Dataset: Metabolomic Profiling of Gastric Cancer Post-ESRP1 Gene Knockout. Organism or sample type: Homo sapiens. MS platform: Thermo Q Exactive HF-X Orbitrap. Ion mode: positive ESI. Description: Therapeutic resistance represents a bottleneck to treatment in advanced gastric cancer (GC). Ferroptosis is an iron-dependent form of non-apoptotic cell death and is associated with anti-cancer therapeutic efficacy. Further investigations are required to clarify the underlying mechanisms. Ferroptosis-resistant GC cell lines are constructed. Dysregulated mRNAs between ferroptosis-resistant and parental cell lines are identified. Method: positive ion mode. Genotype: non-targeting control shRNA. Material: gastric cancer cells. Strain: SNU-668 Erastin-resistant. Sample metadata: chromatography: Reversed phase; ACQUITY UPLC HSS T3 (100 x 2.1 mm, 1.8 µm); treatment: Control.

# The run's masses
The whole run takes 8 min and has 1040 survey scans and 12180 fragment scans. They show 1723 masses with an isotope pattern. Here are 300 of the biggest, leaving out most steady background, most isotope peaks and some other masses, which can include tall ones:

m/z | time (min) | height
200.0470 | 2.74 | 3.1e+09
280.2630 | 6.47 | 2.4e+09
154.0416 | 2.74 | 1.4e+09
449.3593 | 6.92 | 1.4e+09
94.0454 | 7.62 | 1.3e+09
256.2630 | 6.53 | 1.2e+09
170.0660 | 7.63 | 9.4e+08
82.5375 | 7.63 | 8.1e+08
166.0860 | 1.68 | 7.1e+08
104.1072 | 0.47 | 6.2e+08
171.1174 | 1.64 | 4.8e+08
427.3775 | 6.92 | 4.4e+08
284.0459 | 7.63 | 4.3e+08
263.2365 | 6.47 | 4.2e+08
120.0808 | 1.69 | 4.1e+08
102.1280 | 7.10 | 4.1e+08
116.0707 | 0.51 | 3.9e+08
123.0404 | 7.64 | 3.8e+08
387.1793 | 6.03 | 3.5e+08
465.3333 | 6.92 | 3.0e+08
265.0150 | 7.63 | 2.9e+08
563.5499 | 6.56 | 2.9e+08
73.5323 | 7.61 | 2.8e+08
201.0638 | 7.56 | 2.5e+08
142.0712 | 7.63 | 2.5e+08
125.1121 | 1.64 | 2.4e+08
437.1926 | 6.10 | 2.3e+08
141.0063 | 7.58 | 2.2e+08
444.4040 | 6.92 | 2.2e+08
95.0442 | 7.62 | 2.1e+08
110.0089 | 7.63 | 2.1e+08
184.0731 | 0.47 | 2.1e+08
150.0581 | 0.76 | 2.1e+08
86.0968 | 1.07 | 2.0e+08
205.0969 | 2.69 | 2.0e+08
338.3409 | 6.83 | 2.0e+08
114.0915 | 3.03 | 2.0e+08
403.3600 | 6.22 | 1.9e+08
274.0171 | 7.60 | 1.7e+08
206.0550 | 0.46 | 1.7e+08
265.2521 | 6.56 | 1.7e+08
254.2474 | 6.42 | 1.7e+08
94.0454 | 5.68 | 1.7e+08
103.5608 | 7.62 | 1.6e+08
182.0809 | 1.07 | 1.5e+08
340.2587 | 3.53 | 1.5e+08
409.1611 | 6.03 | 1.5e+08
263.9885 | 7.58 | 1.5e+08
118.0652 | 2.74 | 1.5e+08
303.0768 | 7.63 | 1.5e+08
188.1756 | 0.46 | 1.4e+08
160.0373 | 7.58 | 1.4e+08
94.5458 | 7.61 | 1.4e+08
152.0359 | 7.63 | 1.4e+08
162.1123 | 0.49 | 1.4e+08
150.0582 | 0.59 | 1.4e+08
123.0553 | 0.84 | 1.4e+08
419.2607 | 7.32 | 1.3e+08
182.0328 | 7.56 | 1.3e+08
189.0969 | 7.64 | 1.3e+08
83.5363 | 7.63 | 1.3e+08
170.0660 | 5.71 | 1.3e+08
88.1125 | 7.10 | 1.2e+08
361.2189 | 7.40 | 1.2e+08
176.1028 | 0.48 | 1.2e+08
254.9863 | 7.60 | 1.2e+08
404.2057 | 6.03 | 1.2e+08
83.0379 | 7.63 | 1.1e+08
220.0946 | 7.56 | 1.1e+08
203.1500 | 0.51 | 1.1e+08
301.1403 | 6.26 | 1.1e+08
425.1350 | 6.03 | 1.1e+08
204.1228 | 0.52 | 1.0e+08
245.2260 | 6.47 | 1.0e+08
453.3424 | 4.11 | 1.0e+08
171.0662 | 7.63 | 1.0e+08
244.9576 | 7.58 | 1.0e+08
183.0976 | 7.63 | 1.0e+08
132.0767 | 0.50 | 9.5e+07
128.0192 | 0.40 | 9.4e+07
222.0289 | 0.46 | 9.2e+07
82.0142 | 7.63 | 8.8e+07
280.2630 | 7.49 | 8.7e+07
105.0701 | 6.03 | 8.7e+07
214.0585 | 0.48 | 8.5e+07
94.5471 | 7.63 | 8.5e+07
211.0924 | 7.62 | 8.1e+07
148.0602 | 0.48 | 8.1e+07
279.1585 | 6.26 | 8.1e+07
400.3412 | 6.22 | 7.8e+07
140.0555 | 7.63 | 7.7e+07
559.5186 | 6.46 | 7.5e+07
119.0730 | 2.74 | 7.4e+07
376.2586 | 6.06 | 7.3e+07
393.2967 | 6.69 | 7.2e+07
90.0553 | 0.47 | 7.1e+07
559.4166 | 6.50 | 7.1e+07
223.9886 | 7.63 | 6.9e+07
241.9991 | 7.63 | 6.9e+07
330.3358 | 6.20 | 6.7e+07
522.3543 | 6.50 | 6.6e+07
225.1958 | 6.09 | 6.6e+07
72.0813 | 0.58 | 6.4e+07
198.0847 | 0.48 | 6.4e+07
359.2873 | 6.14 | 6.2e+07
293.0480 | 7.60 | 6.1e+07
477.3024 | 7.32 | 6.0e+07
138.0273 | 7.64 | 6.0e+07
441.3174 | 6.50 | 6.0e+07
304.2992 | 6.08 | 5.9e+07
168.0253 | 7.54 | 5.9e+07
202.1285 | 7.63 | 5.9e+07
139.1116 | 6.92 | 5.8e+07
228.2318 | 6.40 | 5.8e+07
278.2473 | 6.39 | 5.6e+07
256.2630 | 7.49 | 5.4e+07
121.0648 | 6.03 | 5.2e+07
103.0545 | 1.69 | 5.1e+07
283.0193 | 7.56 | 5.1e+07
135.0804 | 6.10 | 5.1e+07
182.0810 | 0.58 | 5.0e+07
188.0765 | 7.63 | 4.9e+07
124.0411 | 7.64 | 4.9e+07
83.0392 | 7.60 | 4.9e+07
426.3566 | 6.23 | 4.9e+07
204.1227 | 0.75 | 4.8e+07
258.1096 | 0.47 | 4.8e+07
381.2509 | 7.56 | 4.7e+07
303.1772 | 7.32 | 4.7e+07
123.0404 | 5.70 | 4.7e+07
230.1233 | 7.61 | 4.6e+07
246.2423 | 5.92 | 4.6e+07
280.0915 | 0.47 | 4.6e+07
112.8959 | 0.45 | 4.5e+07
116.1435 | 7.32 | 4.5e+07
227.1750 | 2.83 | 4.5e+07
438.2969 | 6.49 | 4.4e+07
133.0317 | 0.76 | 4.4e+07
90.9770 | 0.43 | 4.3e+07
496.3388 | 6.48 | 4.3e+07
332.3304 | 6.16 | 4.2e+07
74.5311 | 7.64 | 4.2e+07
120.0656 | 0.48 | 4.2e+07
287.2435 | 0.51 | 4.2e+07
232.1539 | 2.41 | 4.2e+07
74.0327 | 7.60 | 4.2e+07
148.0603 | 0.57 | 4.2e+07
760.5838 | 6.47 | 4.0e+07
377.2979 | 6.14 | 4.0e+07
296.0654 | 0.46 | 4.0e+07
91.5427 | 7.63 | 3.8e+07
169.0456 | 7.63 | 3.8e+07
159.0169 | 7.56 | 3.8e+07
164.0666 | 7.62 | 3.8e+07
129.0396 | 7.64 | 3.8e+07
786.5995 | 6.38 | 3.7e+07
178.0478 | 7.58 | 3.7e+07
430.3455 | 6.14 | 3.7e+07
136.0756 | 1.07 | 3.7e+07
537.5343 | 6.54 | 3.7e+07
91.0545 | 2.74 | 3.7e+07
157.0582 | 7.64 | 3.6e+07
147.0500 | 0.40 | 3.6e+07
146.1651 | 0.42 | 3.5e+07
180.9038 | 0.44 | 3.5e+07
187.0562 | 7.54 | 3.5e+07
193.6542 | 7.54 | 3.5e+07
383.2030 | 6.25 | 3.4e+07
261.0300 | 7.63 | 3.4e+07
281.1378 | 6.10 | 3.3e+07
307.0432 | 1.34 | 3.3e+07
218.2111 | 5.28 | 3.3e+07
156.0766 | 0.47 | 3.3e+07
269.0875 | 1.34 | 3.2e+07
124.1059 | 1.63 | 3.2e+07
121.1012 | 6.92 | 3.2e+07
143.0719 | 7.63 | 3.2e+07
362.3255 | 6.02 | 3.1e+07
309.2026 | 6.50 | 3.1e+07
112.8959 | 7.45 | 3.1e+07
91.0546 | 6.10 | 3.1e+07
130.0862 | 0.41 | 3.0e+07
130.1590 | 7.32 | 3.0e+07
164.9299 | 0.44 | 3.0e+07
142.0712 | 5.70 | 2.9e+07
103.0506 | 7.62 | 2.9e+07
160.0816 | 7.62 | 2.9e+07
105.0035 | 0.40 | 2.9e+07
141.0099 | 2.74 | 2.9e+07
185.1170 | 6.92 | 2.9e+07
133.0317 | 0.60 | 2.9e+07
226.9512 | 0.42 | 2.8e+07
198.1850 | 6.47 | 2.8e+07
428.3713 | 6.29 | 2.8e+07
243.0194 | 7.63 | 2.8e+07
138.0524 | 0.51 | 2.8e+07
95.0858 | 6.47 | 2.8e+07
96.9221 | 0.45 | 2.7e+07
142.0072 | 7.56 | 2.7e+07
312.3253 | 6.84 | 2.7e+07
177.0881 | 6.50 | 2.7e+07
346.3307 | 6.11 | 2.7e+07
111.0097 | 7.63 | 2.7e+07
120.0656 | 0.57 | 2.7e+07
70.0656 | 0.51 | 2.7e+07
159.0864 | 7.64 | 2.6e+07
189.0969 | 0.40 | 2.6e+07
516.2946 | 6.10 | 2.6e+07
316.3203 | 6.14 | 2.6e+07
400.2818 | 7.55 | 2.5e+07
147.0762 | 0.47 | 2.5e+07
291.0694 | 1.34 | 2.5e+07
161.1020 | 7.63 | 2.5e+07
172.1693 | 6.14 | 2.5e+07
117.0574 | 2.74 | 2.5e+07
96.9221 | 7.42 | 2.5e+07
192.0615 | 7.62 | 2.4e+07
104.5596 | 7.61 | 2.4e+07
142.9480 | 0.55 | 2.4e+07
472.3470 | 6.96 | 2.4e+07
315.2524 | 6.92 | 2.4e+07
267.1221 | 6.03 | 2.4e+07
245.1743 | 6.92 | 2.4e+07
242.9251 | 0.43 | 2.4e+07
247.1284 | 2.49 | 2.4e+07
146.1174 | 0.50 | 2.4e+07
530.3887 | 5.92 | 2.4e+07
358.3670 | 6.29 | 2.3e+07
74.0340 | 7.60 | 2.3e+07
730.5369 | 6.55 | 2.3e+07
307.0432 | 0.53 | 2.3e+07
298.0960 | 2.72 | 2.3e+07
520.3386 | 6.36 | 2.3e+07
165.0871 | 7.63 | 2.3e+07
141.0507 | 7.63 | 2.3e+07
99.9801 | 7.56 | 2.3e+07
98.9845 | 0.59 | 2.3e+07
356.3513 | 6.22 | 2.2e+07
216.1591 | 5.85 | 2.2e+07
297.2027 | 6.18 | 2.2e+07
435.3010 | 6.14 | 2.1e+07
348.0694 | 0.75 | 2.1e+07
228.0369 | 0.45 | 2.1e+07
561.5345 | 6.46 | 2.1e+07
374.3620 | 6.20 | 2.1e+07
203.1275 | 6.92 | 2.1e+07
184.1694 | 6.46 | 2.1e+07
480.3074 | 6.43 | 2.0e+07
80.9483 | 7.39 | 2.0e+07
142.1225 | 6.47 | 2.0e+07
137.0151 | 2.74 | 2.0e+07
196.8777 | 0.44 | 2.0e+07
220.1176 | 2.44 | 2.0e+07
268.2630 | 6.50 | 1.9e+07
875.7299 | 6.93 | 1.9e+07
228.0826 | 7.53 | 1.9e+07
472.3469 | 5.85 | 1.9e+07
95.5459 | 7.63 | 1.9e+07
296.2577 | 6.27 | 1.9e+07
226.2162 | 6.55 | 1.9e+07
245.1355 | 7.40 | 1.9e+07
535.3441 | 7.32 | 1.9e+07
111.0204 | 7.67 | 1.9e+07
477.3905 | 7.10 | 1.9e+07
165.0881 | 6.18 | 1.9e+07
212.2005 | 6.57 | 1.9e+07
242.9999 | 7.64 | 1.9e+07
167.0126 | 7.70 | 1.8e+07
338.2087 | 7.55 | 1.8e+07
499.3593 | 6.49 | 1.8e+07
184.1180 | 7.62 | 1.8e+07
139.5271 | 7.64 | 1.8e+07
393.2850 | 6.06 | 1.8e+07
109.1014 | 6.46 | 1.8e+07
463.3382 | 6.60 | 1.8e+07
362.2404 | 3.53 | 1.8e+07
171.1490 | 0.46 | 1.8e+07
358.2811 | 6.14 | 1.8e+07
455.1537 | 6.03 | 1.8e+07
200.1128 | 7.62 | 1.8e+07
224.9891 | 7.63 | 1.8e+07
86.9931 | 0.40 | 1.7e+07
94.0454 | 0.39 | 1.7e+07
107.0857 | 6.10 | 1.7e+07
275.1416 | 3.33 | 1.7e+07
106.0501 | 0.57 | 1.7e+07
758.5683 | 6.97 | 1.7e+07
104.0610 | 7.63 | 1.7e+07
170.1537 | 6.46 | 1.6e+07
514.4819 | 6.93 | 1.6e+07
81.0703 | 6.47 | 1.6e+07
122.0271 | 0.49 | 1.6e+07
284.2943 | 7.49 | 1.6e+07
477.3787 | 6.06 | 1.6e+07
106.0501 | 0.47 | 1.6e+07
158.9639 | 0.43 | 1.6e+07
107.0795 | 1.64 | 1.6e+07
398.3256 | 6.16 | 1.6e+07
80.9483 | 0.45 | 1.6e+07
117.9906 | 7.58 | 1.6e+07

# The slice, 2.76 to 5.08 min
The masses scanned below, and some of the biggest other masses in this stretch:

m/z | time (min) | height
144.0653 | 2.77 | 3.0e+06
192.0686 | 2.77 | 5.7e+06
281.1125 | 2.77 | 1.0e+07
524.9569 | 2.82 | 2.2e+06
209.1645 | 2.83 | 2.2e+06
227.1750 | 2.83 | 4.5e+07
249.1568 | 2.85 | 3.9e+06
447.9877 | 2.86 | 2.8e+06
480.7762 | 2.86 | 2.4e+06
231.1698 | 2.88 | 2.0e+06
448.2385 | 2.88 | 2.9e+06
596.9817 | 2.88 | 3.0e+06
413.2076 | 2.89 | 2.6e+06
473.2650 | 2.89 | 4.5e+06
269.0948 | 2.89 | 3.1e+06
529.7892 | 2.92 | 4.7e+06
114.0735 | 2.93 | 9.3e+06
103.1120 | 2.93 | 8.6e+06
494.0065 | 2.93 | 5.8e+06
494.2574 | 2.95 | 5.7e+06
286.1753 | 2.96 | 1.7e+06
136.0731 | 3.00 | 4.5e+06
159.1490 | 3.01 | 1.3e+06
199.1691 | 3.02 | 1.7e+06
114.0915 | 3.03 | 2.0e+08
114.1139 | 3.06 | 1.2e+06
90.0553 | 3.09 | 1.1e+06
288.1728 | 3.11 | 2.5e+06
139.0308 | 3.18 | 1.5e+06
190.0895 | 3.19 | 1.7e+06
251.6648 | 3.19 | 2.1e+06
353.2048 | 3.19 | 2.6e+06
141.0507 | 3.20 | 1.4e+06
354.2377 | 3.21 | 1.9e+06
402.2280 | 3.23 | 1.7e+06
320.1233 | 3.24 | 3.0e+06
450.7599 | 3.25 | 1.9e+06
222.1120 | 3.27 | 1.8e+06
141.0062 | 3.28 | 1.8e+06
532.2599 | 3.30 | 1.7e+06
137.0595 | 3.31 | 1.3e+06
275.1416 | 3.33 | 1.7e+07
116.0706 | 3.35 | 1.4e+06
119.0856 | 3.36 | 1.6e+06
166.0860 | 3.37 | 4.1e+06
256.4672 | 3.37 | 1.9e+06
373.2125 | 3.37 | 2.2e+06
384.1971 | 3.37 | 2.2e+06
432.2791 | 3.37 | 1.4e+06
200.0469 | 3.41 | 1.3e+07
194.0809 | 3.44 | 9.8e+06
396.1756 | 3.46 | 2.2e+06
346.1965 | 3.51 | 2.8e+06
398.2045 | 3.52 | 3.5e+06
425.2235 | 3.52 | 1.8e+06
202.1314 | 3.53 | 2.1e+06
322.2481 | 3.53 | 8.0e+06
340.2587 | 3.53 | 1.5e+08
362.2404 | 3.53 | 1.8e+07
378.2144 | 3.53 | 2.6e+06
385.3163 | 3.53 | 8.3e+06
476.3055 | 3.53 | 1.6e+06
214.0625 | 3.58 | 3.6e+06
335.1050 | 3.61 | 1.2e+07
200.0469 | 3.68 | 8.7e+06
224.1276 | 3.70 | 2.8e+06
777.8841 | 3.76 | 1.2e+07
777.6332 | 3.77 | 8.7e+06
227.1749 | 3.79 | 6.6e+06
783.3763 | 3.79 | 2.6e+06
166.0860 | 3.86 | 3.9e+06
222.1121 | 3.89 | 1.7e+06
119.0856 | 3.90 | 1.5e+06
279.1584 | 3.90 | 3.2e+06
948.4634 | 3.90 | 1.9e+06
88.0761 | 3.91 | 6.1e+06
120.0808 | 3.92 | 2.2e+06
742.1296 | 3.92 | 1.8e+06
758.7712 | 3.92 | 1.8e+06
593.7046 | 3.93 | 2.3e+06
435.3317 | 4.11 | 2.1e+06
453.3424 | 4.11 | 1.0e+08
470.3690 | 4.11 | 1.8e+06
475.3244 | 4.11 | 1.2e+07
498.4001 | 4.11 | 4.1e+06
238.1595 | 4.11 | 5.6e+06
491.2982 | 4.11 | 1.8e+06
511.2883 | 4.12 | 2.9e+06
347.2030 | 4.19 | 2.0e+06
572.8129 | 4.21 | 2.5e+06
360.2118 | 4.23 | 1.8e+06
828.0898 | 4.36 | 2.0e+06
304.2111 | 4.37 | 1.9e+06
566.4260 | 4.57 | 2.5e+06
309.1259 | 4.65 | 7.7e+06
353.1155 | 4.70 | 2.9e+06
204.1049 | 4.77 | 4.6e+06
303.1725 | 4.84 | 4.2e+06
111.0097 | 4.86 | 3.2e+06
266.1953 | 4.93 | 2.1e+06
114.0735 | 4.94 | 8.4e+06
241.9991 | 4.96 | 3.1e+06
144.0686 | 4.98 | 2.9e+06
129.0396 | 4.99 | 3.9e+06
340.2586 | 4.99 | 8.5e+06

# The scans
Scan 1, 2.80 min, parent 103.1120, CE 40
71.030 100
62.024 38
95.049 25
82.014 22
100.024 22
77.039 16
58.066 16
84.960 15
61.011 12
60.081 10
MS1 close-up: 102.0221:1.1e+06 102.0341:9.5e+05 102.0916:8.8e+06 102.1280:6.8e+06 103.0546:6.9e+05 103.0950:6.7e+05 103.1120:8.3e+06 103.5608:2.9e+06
By mass alone: 60.081 C3H10N+, 58.066 C3H8N+. No confident formula. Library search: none.

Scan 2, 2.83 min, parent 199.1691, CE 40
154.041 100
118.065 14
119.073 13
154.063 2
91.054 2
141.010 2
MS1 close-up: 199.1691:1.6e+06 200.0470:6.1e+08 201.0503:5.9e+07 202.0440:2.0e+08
The ion is C12H23O2+. This scan alone may not settle the call. Much of the strong signal is not assigned to this ion.

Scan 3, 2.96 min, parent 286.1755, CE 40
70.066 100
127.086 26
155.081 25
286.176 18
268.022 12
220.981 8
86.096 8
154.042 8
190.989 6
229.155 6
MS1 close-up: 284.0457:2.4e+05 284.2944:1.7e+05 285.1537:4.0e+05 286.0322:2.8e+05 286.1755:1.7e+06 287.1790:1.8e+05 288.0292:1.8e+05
Likely formula C13H23N3O4 ([M+H]+, ion C13H24N3O4+).
Peak formulas, by exact mass: 286.176 precursor; 229.155 C11H21N2O3+ (C2H3NO lost); 155.081 C7H11N2O2+; 127.086 C6H11N2O+; 86.096 C5H12N+; 70.066 C4H8N+
Possible structures for C13H23N3O4 [M+H]+ (probability): Gly-Pro-Ile, CCC(C)C(NC(=O)C1CCCN1C(=O)CN)C(=O)O, p=15%; Gly-Pro-Leu, CC(C)CC(NC(=O)C1CCCN1C(=O)CN)C(=O)O, p=10%; something else, p=75%

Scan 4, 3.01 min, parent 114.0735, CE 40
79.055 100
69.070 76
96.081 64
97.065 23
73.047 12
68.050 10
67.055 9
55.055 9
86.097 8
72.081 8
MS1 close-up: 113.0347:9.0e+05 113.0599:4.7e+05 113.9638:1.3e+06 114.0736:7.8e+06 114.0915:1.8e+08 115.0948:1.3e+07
No confident formula. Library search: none. The spectrum may be mixed.

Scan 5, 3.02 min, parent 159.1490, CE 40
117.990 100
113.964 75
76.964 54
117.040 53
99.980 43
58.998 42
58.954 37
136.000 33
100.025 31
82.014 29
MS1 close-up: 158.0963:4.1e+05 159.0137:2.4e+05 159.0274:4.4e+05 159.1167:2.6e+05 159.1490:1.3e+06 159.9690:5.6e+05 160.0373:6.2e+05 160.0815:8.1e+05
Likely formula C8H18N2O ([M+H]+, ion C8H19N2O+). Much of the strong signal is not assigned to this ion.

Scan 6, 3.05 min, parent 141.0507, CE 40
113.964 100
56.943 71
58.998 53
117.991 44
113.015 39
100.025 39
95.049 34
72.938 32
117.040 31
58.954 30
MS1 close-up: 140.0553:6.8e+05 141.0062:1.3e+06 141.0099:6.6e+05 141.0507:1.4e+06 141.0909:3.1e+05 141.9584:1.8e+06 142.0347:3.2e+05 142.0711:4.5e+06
Probably not a sample metabolite as such: magnesium adduct ion, MgC4H9N2O2+. The spectrum may be mixed.

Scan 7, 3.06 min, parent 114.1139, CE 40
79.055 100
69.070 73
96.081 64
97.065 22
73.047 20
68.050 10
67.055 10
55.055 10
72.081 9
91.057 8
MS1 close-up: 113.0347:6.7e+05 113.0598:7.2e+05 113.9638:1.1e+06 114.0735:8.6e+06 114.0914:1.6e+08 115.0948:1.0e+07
By mass alone: 72.081 C4H10N+, 69.070 C5H9+, 55.055 C4H7+. No confident formula. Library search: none. The spectrum may be mixed.

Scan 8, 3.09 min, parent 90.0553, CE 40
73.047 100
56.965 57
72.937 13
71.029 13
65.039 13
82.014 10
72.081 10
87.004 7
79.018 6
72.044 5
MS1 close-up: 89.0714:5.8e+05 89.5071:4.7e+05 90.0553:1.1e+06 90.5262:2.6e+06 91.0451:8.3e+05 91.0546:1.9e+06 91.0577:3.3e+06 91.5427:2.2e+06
Reads as siloxane background ion. The spectrum may be mixed.

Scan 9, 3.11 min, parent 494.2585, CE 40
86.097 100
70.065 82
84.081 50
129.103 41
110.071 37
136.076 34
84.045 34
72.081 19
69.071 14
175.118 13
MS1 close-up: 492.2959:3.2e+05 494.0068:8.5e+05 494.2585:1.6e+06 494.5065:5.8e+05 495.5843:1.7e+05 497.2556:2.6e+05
By mass alone: 136.076 C8H10NO+, 129.103 C6H13N2O+, 110.071 C5H8N3+, 86.097 C5H12N+, 84.081 C5H10N+, 84.045 C4H6NO+, 72.081 C4H10N+, 70.065 C4H8N+, 69.071 C5H9+. No confident formula. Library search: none.

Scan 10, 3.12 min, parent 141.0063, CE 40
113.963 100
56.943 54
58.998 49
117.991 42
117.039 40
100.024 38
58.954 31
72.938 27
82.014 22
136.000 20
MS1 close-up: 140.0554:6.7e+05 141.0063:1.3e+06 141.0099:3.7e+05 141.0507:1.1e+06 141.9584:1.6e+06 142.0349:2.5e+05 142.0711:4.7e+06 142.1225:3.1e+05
Probably not a sample metabolite as such: magnesium adduct ion, MgC4H6N2Cl+. The spectrum may be mixed.

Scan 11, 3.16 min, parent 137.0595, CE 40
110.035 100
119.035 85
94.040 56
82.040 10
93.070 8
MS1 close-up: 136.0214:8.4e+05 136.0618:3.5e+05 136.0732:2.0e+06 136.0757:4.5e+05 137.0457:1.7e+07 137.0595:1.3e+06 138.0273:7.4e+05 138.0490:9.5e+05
Likely formula C8H8O2 ([M+H]+, ion C8H9O2+). The spectrum may be mixed.

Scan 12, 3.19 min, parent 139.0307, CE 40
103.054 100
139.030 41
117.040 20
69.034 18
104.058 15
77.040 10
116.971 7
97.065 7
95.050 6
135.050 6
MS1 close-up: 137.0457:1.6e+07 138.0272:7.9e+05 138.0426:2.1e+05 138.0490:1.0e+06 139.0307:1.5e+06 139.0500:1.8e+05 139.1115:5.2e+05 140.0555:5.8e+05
The ion is C8H8Cl+. Another ion of the same compound would help confirm this.
Peak formulas, by exact mass: 139.030 precursor; 103.054 C8H7+ (HCl lost); 77.040 C6H5+ (C2H3Cl lost)

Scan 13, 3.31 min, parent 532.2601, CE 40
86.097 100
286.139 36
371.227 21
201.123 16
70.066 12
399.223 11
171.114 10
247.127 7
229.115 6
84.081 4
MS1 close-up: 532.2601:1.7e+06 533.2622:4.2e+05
Likely formula C22H37N5O10 ([M+H]+, ion C22H38N5O10+).
Peak formulas, by exact mass: 371.227 C16H35O9+; 286.139 C12H20N3O5+; 229.115 C5H17N4O6+; 171.114 C8H15N2O2+; 86.097 C5H12N+; 70.066 C4H8N+

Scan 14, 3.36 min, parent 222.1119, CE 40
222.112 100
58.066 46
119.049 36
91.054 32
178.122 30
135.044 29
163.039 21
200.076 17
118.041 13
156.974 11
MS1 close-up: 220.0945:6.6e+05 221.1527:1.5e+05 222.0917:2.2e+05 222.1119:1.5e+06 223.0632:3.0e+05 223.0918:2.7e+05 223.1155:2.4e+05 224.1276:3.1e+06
The ion is C12H16NO3+.
Peak formulas, by exact mass: 222.112 precursor; 163.039 C9H7O3+ (C3H9N lost); 135.044 C8H7O2+ (C4H9NO lost); 119.049 C8H7O+; 118.041 C8H6O+•; 91.054 C7H7+; 58.066 C3H8N+
Possible structures for C12H16NO3 [M]+ (probability): C[N+](C)(C)CC(=O)c1ccc(C(=O)O)cc1 (in silico), p=14%; C[N+](C)(C)C(C(=O)O)C(=O)c1ccccc1 (in silico), p=3%; something else, p=83%

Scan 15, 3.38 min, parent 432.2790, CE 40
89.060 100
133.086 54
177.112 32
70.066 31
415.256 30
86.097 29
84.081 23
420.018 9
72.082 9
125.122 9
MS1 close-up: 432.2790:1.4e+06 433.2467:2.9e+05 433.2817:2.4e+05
The ion is C18H42NO10+. Class: Organooxygen compounds.
Peak formulas, by exact mass: 415.256 C18H39O10+ (NH3 lost); 177.112 C8H17O4+; 133.086 C6H13O3+; 89.060 C4H9O2+

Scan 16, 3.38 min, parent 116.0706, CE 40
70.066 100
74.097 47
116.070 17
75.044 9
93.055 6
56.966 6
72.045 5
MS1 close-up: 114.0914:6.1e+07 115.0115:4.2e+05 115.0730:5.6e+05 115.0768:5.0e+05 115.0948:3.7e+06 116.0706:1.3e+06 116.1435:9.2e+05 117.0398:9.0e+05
Likely formula C5H9NO2 ([M+H]+, ion C5H10NO2+).
Peak formulas, by exact mass: 116.070 precursor; 75.044 C3H7O2+ (C2H3N lost); 72.045 C3H6NO+ (C2H4O lost); 70.066 C4H8N+ (CH2O2 lost)
Possible structures for C5H9NO2 [M+H]+ (probability): Proline, O=C(O)C1CCCN1, p=39%; 4-aminopent-4-enoic acid, C=C(N)CCC(=O)O, p=6%; 3-hydroxypiperidin-2-one, O=C1NCCCC1O, p=4%; something else, p=51%

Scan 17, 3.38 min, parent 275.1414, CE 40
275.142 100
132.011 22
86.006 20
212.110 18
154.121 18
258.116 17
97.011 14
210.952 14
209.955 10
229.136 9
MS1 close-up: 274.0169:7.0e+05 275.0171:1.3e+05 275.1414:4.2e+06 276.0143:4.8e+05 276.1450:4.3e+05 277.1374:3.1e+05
Likely formula C12H22N2O3S ([M+H]+, ion C12H23N2O3S+). Class: Carboxylic acids and derivatives.
Peak formulas, by exact mass: 275.142 precursor; 258.116 C12H20NO3S+ (NH3 lost); 229.136 C11H21N2OS+ (CH2O2 lost); 212.110 C11H18NOS+ (CH5NO2 lost); 132.011 C4H6NO2S+; 97.011 C5H5S+; 86.006 C3H4NS+
Possible structures for C12H22N2O3S [M+H]+ (probability): NC(=O)CCCCCCCC1NC(C(=O)O)CS1 (in silico), p=13%; something else, p=87%

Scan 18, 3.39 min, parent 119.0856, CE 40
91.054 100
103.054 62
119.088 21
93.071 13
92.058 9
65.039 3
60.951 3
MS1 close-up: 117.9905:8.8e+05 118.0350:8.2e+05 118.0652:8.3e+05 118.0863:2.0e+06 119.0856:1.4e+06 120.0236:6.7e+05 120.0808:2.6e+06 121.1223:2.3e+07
The ion is C9H11+. Possibly formed in the source.
Peak formulas, by exact mass: 103.054 C8H7+ (CH4 lost); 93.071 C7H9+ (C2H2 lost); 91.054 C7H7+ (C2H4 lost)

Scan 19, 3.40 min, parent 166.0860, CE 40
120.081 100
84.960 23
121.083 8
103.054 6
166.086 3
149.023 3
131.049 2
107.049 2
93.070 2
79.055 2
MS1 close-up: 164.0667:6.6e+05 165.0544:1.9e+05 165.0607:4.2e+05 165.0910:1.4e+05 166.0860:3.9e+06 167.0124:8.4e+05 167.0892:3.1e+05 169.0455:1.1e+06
C9H11NO2, seen as [M+H]+. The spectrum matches Phenylalanine, NC(Cc1ccccc1)C(=O)O (MSI level 2).
Peak formulas, by exact mass: 166.086 precursor; 131.049 C9H7O+ (H2O + NH3 lost); 120.081 C8H10N+ (CH2O2 lost); 107.049 C7H7O+ (C2H5NO lost); 103.054 C8H7+ (CH5NO2 lost); 93.070 C7H9+ (C2H3NO2 lost); 79.055 C6H7+ (C3H5NO2 lost)

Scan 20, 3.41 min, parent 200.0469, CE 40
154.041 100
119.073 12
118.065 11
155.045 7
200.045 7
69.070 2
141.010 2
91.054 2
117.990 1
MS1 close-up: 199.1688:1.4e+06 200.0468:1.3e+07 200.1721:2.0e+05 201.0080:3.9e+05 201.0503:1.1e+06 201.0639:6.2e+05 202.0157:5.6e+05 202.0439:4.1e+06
Neutral formula C9H10ClNO2 ([M+H]+); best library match Fenclonine, SMILES NC(Cc1ccc(Cl)cc1)C(=O)O.
Peak formulas, by exact mass: 154.041 C8H9ClN+ (CH2O2 lost); 141.010 C7H6ClO+ (C2H5NO lost); 119.073 C8H9N+•; 118.065 C8H8N+ (CH3ClO2 lost)

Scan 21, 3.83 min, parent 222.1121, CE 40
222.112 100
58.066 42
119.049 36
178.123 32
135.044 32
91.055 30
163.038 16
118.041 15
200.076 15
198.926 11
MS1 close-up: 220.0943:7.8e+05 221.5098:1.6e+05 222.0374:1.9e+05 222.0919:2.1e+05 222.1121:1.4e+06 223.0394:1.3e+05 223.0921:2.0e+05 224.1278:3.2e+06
The ion is C12H16NO3+.
Peak formulas, by exact mass: 222.112 precursor; 178.123 C11H16NO+ (CO2 lost); 163.038 C9H7O3+ (C3H9N lost); 135.044 C8H7O2+ (C4H9NO lost); 119.049 C8H7O+; 118.041 C8H6O+•; 91.055 C7H7+; 58.066 C3H8N+
Possible structures for C12H16NO3 [M]+ (probability): C[N+](C)(C)CC(=O)c1ccc(C(=O)O)cc1 (in silico), p=14%; C[N+](C)(C)C(C(=O)O)C(=O)c1ccccc1 (in silico), p=3%; something else, p=83%

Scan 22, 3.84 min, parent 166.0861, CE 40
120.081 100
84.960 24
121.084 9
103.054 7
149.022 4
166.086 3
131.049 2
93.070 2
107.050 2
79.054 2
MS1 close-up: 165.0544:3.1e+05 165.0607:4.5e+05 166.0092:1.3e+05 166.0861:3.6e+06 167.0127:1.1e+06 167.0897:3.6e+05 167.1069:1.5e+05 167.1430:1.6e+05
Level 2: Phenylalanine | C9H11NO2 | [M+H]+ | NC(Cc1ccccc1)C(=O)O Isomers are not excluded.
Peak formulas, by exact mass: 166.086 precursor; 131.049 C9H7O+ (H2O + NH3 lost); 120.081 C8H10N+ (CH2O2 lost); 107.050 C7H7O+ (C2H5NO lost); 103.054 C8H7+ (CH5NO2 lost); 93.070 C7H9+ (C2H3NO2 lost); 79.054 C6H7+ (C3H5NO2 lost)

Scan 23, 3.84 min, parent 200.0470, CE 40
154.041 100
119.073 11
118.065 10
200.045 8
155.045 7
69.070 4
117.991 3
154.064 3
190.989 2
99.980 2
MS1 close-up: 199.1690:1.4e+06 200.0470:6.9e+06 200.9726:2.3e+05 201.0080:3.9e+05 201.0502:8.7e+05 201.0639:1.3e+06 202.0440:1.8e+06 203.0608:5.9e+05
[M+H]+, C9H10ClNO2, OC(=O)C(N)Cc1ccc(Cl)cc1, Fenclonine [level 2].
Peak formulas, by exact mass: 154.041 C8H9ClN+ (CH2O2 lost); 119.073 C8H9N+•; 118.065 C8H8N+ (CH3ClO2 lost)

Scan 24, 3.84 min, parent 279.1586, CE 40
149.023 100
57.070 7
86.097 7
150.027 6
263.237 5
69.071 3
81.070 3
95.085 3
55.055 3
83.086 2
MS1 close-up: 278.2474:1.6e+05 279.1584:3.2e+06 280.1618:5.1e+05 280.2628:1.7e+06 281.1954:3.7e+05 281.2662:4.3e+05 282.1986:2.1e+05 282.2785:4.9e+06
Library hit: Dibutyl phthalate; C16H22O4; [M+H]+; CCCCOC(=O)c1ccccc1C(=O)OCCCC. Could also be Diisobutyl phthalate (CC(C)COC(=O)c1ccccc1C(=O)OCC(C)C).
Peak formulas, by exact mass: 149.023 C8H5O3+; 95.085 C7H11+; 81.070 C6H9+; 69.071 C5H9+; 57.070 C4H9+; 55.055 C4H7+

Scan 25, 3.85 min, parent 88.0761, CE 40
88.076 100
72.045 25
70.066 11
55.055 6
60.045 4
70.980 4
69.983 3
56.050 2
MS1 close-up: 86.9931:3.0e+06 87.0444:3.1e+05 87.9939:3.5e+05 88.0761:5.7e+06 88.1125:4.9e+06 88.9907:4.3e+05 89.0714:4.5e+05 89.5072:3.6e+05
The ion is C4H10NO+.
Peak formulas, by exact mass: 88.076 precursor; 72.045 C3H6NO+ (CH4 lost); 70.066 C4H8N+ (H2O lost); 60.045 C2H6NO+ (C2H4 lost); 56.050 C3H6N+ (CH4O lost)
Possible structures for C4H9NO [M+H]+ (probability): Isobutyramide, CC(C)C(N)=O, p=34%; Dimethylacetamide, CC(=O)N(C)C, p=17%; Butyramide, CCCC(N)=O, p=13%; 2-amino-2-methylcyclopropan-1-ol, CC1(N)CC1O, p=4%; butanal oxime, CCCC=NO, p=4%; something else, p=28%

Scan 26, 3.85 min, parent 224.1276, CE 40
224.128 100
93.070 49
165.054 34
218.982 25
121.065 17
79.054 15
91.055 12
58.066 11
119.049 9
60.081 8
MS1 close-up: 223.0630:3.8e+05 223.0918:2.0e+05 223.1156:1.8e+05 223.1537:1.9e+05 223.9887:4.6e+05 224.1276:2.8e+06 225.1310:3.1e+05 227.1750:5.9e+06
The ion is C12H18NO3+.
Peak formulas, by exact mass: 224.128 precursor; 165.054 C9H9O3+ (C3H9N lost); 121.065 C8H9O+; 119.049 C8H7O+; 93.070 C7H9+; 91.055 C7H7+; 79.054 C6H7+; 60.081 C3H10N+; 58.066 C3H8N+

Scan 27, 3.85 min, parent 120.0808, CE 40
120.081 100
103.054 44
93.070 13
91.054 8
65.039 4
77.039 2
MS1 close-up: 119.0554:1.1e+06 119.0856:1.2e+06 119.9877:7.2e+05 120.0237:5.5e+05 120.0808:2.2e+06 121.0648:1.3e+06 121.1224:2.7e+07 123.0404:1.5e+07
The ion is C8H10N+.
Peak formulas, by exact mass: 120.081 precursor; 103.054 C8H7+ (NH3 lost); 93.070 C7H9+ (HCN lost); 91.054 C7H7+ (CH3N lost); 77.039 C6H5+ (C2H5N lost); 65.039 C5H5+ (C3H5N lost)

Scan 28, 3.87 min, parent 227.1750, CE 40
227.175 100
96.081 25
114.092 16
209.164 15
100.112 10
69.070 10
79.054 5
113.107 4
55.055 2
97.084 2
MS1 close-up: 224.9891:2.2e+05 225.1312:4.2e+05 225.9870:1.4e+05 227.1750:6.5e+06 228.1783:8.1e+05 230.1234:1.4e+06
The ion is C12H23N2O2+.
Peak formulas, by exact mass: 227.175 precursor; 209.164 C12H21N2O+ (H2O lost); 114.092 C6H12NO+; 113.107 C6H13N2+; 100.112 C6H14N+; 96.081 C6H10N+; 79.054 C6H7+; 69.070 C5H9+; 55.055 C4H7+

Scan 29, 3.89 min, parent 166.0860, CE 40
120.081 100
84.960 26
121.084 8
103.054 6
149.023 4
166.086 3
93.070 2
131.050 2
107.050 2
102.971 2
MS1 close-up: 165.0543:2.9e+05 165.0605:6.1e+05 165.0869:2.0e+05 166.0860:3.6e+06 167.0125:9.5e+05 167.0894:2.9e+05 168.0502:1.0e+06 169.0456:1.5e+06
[M+H]+ of Phenylalanine (C9H11NO2); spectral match. NC(Cc1ccccc1)C(=O)O Isomers are not excluded. Compound class: Carboxylic acids and derivatives.
Peak formulas, by exact mass: 166.086 precursor; 131.050 C9H7O+ (H2O + NH3 lost); 120.081 C8H10N+ (CH2O2 lost); 107.050 C7H7O+ (C2H5NO lost); 103.054 C8H7+ (CH5NO2 lost); 93.070 C7H9+ (C2H3NO2 lost)

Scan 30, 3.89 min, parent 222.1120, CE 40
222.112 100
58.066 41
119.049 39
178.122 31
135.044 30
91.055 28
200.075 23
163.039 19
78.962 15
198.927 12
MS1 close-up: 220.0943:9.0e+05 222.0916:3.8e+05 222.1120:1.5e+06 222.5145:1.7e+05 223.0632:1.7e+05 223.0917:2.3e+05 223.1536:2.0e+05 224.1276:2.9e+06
The ion is C12H16NO3+.
Peak formulas, by exact mass: 222.112 precursor; 178.122 C11H16NO+ (CO2 lost); 163.039 C9H7O3+ (C3H9N lost); 135.044 C8H7O2+ (C4H9NO lost); 119.049 C8H7O+; 91.055 C7H7+; 58.066 C3H8N+
Possible structures for C12H16NO3 [M]+ (probability): C[N+](C)(C)CC(=O)c1ccc(C(=O)O)cc1 (in silico), p=14%; C[N+](C)(C)C(C(=O)O)C(=O)c1ccccc1 (in silico), p=3%; something else, p=83%

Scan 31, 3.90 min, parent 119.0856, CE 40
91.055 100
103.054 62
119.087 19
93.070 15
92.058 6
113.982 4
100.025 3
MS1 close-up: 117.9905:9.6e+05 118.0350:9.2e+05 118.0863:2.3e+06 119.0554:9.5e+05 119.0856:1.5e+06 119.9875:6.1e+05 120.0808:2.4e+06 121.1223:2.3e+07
The ion is C9H11+.
Peak formulas, by exact mass: 103.054 C8H7+ (CH4 lost); 93.070 C7H9+ (C2H2 lost); 91.055 C7H7+ (C2H4 lost)

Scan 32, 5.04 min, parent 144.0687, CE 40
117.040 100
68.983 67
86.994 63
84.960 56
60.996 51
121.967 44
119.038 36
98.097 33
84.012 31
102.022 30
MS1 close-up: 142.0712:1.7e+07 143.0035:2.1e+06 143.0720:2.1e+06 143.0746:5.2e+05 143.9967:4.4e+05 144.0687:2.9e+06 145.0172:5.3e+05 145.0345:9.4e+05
Losses from the precursor: C3H6 to 102.022. No confident formula. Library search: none.

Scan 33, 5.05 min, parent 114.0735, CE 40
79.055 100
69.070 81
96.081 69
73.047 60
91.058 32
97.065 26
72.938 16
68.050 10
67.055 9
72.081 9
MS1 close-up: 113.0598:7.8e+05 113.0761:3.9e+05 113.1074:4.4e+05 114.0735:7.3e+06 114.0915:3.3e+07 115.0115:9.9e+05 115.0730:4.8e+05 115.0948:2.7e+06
No confident formula. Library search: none. The spectrum may be mixed.

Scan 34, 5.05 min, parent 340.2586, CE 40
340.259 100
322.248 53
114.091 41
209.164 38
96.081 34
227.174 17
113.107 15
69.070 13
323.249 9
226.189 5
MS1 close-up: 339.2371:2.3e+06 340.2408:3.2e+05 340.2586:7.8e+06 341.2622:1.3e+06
Likely O=C1CCCCCNC(=O)CCCCCNC(=O)CCCCCN1 (C18H33N3O3, [M+H]+). Class: Lactams.
Peak formulas, by exact mass: 340.259 precursor; 322.248 C18H32N3O2+ (H2O lost); 209.164 C12H21N2O+; 114.091 C6H12NO+; 113.107 C6H13N2+; 96.081 C6H10N+; 69.070 C5H9+
Possible structures for C18H33N3O3 [M+H]+ (probability): O=C1CCCCCNC(=O)CCCCCNC(=O)CCCCCN1, p=75%; something else, p=25%

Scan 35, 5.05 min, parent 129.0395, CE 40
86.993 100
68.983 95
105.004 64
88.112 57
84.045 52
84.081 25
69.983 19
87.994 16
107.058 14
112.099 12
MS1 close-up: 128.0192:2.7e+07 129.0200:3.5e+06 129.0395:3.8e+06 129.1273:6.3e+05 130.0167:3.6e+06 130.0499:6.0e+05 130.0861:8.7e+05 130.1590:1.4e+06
Probably not a sample metabolite as such: magnesium adduct ion, MgC4H9O3+. The spectrum may be mixed.

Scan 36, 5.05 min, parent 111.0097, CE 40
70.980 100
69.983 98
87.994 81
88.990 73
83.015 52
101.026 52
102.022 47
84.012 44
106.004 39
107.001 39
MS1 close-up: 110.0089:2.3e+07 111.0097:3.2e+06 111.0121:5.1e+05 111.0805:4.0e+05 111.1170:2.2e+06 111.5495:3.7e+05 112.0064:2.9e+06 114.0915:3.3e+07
Losses from the precursor: CO to 83.015. No confident formula. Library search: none. The spectrum may be mixed.

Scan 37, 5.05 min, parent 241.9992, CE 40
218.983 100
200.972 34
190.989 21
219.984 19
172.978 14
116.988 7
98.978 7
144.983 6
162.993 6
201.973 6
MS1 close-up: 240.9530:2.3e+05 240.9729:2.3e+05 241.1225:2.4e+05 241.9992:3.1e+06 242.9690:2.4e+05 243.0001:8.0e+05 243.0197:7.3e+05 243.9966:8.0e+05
Reads as inorganic or metal-containing ion.

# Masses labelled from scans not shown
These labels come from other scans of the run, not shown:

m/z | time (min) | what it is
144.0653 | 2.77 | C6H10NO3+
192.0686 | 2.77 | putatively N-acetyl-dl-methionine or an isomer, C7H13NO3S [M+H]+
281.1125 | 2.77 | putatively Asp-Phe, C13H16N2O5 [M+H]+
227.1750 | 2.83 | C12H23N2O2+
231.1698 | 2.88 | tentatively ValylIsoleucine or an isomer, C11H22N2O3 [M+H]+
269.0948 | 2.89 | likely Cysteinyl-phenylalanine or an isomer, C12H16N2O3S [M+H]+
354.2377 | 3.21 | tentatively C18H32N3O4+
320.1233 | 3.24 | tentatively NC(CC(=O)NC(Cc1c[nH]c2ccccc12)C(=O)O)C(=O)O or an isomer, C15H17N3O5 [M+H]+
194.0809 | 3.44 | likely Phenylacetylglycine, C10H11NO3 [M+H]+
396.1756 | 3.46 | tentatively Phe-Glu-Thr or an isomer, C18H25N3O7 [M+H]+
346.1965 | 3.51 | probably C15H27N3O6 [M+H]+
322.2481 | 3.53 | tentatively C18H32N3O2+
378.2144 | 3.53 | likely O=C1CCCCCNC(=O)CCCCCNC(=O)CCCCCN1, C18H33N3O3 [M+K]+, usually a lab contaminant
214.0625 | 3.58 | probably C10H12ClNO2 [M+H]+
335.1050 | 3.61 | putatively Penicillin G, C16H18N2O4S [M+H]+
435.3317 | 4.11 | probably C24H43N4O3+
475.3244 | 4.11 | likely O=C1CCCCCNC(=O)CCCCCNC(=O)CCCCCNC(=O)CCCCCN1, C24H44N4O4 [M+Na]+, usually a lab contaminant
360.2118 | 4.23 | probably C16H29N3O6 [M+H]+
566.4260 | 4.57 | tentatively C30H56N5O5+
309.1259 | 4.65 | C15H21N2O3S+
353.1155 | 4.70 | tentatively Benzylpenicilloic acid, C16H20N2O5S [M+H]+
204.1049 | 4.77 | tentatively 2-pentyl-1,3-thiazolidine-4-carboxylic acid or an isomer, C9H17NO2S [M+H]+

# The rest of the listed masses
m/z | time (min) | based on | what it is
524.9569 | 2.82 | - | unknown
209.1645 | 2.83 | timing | probably [M+H-H2O]+ of the molecule that gives 227.1750 (C12H22N2O2)
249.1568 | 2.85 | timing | probably [M+Na]+ of the molecule that gives 227.1750 (C12H22N2O2)
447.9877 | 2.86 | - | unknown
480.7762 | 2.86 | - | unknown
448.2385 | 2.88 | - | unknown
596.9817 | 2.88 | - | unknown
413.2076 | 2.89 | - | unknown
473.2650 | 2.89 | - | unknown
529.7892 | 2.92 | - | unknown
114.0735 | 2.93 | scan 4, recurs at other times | unknown (perhaps background, or a peak's tail)
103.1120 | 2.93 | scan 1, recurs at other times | unknown (perhaps background, or a peak's tail)
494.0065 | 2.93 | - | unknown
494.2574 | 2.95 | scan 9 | unknown
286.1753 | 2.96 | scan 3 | probably C13H23N3O4 [M+H]+
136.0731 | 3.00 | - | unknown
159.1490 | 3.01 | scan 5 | probably C8H18N2O [M+H]+ (the spectrum may be mixed)
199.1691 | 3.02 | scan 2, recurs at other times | probably C12H23O2+ (the spectrum may be mixed) (perhaps background, or a peak's tail)
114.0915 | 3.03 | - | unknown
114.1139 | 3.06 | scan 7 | unknown
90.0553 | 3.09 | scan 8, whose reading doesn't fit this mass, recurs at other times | unknown (perhaps background, or a peak's tail)
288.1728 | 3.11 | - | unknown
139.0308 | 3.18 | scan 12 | probably C8H8Cl+
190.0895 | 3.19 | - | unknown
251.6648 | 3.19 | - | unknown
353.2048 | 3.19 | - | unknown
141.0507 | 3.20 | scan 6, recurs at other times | probably a magnesium adduct ion (perhaps background, or a peak's tail)
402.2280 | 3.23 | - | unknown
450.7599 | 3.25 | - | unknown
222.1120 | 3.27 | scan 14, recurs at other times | C12H16NO3+ (perhaps background, or a peak's tail)
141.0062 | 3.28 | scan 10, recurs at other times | probably a magnesium adduct ion (perhaps background, or a peak's tail)
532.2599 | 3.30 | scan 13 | probably C22H37N5O10 [M+H]+
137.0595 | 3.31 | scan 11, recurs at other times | probably C8H8O2 [M+H]+ (the spectrum may be mixed) (perhaps background, or a peak's tail)
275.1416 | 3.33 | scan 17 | probably C12H22N2O3S [M+H]+
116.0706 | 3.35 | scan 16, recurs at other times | probably C5H9NO2 [M+H]+ (perhaps background, or a peak's tail)
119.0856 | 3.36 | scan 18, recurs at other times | C9H11+ (perhaps background, or a peak's tail)
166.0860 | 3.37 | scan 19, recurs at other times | putatively Phenylalanine, C9H11NO2 [M+H]+ (perhaps background, or a peak's tail)
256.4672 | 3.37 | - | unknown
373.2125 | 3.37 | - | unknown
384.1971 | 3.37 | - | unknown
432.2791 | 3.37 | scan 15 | C18H42NO10+
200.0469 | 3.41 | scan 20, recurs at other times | putatively Fenclonine, C9H10ClNO2 [M+H]+, often an added standard (perhaps background, or a peak's tail)
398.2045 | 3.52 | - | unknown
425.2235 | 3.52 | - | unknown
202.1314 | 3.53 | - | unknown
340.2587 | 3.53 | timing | probably [M+H]+ of the molecule that gives 378.2144 (likely O=C1CCCCCNC(=O)CCCCCNC(=O)CCCCCN1), usually a lab contaminant
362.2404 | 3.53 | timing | probably [M+Na]+ of the molecule that gives 378.2144 (likely O=C1CCCCCNC(=O)CCCCCNC(=O)CCCCCN1), usually a lab contaminant
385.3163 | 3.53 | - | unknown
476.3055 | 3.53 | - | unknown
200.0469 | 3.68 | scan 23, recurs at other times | putatively Fenclonine, C9H10ClNO2 [M+H]+, often an added standard (perhaps background, or a peak's tail)
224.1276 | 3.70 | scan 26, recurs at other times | C12H18NO3+ (perhaps background, or a peak's tail)
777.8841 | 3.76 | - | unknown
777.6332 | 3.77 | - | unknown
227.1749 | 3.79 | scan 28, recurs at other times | C12H23N2O2+ (perhaps background, or a peak's tail)
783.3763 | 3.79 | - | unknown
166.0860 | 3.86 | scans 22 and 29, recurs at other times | putatively Phenylalanine, C9H11NO2 [M+H]+ (perhaps background, or a peak's tail)
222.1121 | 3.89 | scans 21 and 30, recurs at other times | C12H16NO3+ (perhaps background, or a peak's tail)
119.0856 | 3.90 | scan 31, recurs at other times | C9H11+ (perhaps background, or a peak's tail)
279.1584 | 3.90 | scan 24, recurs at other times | putatively Dibutyl phthalate or an isomer, C16H22O4 [M+H]+, usually a lab contaminant (perhaps background, or a peak's tail)
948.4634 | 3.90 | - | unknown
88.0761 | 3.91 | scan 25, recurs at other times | C4H10NO+ (perhaps background, or a peak's tail)
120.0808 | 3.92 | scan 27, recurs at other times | C8H10N+ (perhaps background, or a peak's tail)
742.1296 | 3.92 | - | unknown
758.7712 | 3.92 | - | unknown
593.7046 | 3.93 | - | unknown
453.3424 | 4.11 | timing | probably [M+H]+ of the molecule that gives 475.3244 (likely O=C1CCCCCNC(=O)CCCCCNC(=O)CCCCCNC(=O)CCCCCN1), usually a lab contaminant
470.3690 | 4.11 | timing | probably [M+NH4]+ of the molecule that gives 475.3244 (likely O=C1CCCCCNC(=O)CCCCCNC(=O)CCCCCNC(=O)CCCCCN1), usually a lab contaminant
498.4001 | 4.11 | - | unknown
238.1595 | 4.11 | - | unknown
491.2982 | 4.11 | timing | probably [M+K]+ of the molecule that gives 475.3244 (likely O=C1CCCCCNC(=O)CCCCCNC(=O)CCCCCNC(=O)CCCCCN1), usually a lab contaminant
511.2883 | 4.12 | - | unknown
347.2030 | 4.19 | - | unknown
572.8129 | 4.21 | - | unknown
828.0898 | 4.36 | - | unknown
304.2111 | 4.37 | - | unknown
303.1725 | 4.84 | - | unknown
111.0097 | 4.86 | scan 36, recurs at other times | unknown (perhaps background, or a peak's tail)
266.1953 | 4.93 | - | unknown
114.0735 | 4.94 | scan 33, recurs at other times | unknown (perhaps background, or a peak's tail)
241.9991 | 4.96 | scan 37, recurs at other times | probably an inorganic or metal-containing ion (perhaps background, or a peak's tail)
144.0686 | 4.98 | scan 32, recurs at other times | unknown (perhaps background, or a peak's tail)
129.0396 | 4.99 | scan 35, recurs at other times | probably a magnesium adduct ion (perhaps background, or a peak's tail)
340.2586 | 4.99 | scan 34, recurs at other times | likely O=C1CCCCCNC(=O)CCCCCNC(=O)CCCCCN1, C18H33N3O3 [M+H]+, usually a lab contaminant (perhaps background, or a peak's tail)

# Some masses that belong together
- At 2.83 min, 3 masses probably come from one molecule, C12H22N2O2: 227.1750 [M+H]+, 249.1568 [M+Na]+ and 209.1645 [M+H-H2O]+.
- At 3.53 min, 3 masses probably come from one molecule, likely O=C1CCCCCNC(=O)CCCCCNC(=O)CCCCCN1 (C18H33N3O3), usually a lab contaminant: 378.2144 [M+K]+, 340.2587 [M+H]+ and 362.2404 [M+Na]+.
- At 4.11 min, 4 masses probably come from one molecule, likely O=C1CCCCCNC(=O)CCCCCNC(=O)CCCCCNC(=O)CCCCCN1 (C24H44N4O4), usually a lab contaminant: 475.3244 [M+Na]+, 453.3424 [M+H]+, 470.3690 [M+NH4]+ and 491.2982 [M+K]+.